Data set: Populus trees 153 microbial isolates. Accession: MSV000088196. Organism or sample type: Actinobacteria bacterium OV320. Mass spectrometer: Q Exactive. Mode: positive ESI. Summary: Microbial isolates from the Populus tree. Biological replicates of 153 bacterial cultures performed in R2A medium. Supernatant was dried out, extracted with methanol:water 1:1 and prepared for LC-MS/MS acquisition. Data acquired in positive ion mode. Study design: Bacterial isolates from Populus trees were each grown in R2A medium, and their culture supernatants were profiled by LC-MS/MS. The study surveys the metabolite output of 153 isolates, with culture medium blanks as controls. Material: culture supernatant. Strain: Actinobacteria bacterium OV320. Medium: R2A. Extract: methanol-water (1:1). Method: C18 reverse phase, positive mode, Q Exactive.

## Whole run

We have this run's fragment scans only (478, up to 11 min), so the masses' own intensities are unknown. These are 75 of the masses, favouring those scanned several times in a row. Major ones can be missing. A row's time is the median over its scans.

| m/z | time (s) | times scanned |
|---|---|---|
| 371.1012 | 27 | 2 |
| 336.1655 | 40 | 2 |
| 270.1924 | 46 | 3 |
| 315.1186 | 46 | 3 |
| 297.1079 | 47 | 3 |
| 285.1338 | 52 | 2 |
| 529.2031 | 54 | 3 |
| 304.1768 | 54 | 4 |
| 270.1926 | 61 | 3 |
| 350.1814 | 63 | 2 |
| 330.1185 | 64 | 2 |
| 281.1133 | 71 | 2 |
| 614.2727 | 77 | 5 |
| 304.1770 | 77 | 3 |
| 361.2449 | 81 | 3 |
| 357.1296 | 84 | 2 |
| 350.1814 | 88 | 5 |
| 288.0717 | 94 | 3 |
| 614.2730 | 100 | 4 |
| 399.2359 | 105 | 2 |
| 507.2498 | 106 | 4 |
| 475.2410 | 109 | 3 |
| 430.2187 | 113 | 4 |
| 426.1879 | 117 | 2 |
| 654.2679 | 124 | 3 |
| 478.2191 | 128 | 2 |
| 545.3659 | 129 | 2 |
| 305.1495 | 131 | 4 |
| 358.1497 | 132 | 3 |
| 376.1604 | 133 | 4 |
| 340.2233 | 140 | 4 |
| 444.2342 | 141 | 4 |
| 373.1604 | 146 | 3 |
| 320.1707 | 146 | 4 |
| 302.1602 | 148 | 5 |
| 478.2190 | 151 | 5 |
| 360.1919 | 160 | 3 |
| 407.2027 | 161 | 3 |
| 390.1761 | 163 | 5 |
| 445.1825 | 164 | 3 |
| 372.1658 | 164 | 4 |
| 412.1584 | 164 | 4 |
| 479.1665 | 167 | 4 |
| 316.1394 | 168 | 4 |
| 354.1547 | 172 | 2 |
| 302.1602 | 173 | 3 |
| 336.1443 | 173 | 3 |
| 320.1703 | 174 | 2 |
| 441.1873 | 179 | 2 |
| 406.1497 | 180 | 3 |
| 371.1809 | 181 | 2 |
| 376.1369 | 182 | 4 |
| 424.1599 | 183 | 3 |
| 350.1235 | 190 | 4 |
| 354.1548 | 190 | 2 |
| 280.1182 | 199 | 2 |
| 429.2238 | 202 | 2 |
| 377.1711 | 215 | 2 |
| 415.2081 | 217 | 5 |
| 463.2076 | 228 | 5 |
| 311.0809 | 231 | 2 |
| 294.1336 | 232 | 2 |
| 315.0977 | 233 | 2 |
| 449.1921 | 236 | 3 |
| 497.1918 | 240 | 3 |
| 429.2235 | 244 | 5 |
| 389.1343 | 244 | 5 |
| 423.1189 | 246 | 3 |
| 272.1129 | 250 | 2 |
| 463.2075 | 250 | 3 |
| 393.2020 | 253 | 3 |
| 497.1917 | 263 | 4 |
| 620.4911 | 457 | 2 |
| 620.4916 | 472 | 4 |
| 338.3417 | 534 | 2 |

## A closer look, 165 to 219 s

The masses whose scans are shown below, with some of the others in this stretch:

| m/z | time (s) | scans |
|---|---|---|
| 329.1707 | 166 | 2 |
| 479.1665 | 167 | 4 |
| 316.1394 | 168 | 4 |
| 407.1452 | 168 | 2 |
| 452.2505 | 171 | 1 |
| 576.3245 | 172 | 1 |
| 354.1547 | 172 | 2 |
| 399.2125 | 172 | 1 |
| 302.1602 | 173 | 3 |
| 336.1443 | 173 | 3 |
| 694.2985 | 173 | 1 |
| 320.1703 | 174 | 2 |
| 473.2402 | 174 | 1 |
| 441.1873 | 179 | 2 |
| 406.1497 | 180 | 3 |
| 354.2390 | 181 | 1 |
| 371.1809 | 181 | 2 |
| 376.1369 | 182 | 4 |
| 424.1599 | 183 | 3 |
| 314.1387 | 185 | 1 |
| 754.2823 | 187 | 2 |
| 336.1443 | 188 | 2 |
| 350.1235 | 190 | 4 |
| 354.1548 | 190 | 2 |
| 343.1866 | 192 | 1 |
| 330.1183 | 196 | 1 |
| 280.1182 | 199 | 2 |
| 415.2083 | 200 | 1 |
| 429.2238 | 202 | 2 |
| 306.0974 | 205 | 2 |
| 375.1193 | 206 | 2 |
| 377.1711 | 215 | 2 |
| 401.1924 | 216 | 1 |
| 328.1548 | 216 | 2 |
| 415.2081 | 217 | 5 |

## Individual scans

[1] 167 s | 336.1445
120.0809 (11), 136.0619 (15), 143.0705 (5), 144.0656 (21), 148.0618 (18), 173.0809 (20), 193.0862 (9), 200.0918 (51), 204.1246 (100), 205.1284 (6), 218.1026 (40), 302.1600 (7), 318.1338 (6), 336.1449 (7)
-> By mass alone: 148.0618 C6H6N5+, 144.0656 C6H10NO3+, 143.0705 C7H11O3+, 136.0619 C5H6N5+, 120.0809 C8H10N+. No confident formula. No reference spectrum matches.

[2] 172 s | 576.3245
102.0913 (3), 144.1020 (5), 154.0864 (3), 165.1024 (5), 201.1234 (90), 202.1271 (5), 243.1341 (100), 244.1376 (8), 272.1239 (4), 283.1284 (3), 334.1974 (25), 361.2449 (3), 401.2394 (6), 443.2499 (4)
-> Assigned product ions: 334.1974 C14H28N3O6+, 243.1341 C11H19N2O4+, 201.1234 C9H17N2O3+. [M+H]+, C25H45N5O10, CC(=O)N(O)CCCCCNC(=O)CCC(=O)N(O)CCCCCNC(=O)CCC(=O)N(O)CCCCC(=O)O, MFO-1 [level 2] No standard was run, so an isomer is possible. Class: Fatty Acyls.

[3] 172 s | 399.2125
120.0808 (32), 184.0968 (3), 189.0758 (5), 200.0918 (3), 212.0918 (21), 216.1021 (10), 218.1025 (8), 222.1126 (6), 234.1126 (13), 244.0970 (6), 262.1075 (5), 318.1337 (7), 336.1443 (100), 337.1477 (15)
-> Tentative composition C19H31N2O7+.

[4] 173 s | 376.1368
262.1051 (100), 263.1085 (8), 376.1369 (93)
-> Tentative composition C17H23NNaO7+.

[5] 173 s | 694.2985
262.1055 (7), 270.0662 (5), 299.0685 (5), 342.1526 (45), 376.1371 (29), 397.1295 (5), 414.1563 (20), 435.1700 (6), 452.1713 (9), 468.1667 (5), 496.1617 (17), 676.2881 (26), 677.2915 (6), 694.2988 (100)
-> Fragment formulas: 676.2881 C35H37F3N7O4+, 496.1617 C27H22N5O5+. Level 4: C35H38F3N7O5 | [M+H]+.

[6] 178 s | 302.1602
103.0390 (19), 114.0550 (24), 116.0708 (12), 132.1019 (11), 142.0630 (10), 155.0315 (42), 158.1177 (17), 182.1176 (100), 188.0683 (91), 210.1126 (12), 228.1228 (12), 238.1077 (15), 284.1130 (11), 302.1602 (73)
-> Assigned ions: 182.1176 C10H16NO2+, 114.0550 C5H8NO2+. Likely formula C14H23NO6 ([M+H]+, ion C14H24NO6+).
Ranked candidates for C14H23NO6 [M+H]+: COC(=O)C1CC(C(=O)O)OC1C(CC(C)C)NC(C)=O 0.20; CC(O)C(O)(C(=O)OC1=CCN2CCC(O)C12)C(C)(C)O 0.05; something else 0.75

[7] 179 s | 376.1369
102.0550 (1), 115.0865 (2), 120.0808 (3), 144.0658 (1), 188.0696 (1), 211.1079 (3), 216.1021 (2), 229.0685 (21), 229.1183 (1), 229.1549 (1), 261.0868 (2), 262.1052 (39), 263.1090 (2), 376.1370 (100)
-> Peaks explained: 262.1052 C12H17NNaO4+, 229.0685 C8H14NaO6+, 120.0808 C8H10N+. Tentative composition C17H23NNaO7+.

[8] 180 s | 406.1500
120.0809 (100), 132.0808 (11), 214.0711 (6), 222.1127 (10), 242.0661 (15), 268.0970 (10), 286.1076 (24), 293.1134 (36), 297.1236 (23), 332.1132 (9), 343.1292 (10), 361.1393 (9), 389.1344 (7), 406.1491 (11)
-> Assigned ions: 286.1076 C16H16NO4+, 268.0970 C16H14NO3+, 242.0661 C10H12NO6+, 222.1127 C12H16NO3+, 132.0808 C9H10N+, 120.0809 C8H10N+. Tentative composition C20H24NO8+.

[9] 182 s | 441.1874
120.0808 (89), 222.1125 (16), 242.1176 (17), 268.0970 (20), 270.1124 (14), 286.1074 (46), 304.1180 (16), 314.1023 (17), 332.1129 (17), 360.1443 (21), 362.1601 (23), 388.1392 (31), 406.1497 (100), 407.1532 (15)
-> Neutral losses: H2O + NH3 to 406.1497. Fragment formulas: 406.1497 C20H24NO8+, 388.1392 C20H22NO7+, 120.0808 C8H10N+. Tentative composition C20H29N2O9+.

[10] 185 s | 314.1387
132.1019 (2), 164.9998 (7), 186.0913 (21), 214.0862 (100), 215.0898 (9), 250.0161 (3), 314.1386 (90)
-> Tentative composition C18H20NO4+.

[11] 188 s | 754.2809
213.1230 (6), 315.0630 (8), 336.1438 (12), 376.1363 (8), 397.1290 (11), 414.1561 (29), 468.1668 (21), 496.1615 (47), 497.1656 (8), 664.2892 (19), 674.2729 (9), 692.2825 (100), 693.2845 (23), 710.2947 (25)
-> Formula candidates: C38H48N3O9S2+, score 0.15. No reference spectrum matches.

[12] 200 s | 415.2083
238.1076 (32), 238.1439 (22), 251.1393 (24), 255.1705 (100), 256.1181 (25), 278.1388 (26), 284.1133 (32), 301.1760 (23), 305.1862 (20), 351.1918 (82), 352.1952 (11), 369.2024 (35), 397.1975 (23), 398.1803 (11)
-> Neutral losses: H2O to 397.1975, CH2O2 to 369.2024, CH2O2 + H2O to 351.1918. Likely formula C19H30N2O8 ([M+H]+, ion C19H31N2O8+).

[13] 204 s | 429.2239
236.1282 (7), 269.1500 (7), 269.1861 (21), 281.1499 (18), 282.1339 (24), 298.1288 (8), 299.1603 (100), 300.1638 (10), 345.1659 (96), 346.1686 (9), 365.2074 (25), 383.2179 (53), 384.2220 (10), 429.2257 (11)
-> Neutral losses: CH2O2 to 383.2179, CH2O2 + H2O to 365.2074. Assigned ions: 383.2179 C19H31N2O6+, 365.2074 C19H29N2O5+, 345.1659 C15H25N2O7+, 299.1603 C14H23N2O5+. Likely formula C20H32N2O8 ([M+H]+, ion C20H33N2O8+). Class: Carboxylic acids and derivatives.

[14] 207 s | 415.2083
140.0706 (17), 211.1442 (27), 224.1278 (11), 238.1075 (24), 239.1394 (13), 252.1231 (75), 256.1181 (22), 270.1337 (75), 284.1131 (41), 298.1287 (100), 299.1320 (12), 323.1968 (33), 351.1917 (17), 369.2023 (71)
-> Neutral losses: CH2O2 to 369.2023, CH2O2 + H2O to 351.1917. Assigned ions: 369.2023 C18H29N2O6+, 298.1287 C14H20NO6+, 270.1337 C13H20NO5+, 252.1231 C13H18NO4+. Likely formula C19H30N2O8 ([M+H]+, ion C19H31N2O8+).

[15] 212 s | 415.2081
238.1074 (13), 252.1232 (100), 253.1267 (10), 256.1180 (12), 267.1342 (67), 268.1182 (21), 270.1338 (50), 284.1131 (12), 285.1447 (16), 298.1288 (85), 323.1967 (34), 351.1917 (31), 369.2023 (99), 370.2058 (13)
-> Neutral losses: CH2O2 to 369.2023, CH2O2 + H2O to 351.1917. Fragments: 369.2023 C18H29N2O6+, 298.1288 C14H20NO6+, 252.1232 C13H18NO4+. Likely formula C19H30N2O8 ([M+H]+, ion C19H31N2O8+).

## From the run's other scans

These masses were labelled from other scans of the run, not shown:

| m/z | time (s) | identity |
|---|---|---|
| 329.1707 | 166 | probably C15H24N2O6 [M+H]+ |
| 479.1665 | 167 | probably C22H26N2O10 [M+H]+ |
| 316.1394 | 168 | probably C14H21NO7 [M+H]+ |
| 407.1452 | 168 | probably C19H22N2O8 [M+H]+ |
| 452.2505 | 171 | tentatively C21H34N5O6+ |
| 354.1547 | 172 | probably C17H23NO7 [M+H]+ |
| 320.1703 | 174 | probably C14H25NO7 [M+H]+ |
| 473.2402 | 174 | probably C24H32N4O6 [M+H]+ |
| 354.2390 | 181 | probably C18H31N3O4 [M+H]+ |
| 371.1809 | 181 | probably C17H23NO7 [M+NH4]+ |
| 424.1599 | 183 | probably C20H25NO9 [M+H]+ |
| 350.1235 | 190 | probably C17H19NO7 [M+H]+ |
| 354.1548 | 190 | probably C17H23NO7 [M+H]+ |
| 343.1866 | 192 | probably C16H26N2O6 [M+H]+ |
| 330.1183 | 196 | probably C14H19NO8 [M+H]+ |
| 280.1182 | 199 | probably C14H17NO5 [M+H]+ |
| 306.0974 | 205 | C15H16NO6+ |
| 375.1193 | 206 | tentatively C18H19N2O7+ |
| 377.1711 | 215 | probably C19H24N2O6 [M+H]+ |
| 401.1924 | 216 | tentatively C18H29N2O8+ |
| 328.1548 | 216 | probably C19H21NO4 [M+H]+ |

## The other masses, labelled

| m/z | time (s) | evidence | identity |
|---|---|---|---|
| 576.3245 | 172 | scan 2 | putatively MFO-1, C25H45N5O10 [M+H]+ |
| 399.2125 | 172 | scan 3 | tentatively C19H31N2O7+ |
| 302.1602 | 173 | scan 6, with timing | probably [M+H-H2O]+ of the molecule that gives 320.1703 (C14H25NO7) |
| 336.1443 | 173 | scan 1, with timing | probably [M+H-H2O]+ of the molecule that gives 354.1547 (C17H23NO7) |
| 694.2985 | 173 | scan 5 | probably C35H38F3N7O5 [M+H]+ |
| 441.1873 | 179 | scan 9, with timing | probably [M+NH4]+ of the molecule that gives 424.1599 (C20H25NO9) |
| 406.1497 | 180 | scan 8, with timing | probably [M+H-H2O]+ of the molecule that gives 424.1599 (C20H25NO9) |
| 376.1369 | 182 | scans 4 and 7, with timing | probably [M+Na]+ of the molecule that gives 371.1809 (C17H23NO7) |
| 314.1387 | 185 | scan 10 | tentatively C18H20NO4+ |
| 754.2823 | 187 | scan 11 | no label |
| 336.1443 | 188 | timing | probably [M+H-H2O]+ of the molecule that gives 354.1548 (C17H23NO7) |
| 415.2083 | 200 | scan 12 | probably C19H30N2O8 [M+H]+ |
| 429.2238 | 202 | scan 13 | probably C20H32N2O8 [M+H]+ |
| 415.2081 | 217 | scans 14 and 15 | probably C19H30N2O8 [M+H]+ |

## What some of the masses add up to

- At 172 s, 2 masses probably come from one molecule, C17H23NO7: 354.1547 [M+H]+ and 336.1443 [M+H-H2O]+.
- At 174 s, 2 masses probably come from one molecule, C14H25NO7: 320.1703 [M+H]+ and 302.1602 [M+H-H2O]+.
- At 181 s, 2 masses probably come from one molecule, C17H23NO7: 371.1809 [M+NH4]+ and 376.1369 [M+Na]+.
- At 183 s, 3 masses probably come from one molecule, C20H25NO9: 424.1599 [M+H]+, 441.1873 [M+NH4]+ and 406.1497 [M+H-H2O]+.
- At 190 s, 2 masses probably come from one molecule, C17H23NO7: 354.1548 [M+H]+ and 336.1443 [M+H-H2O]+.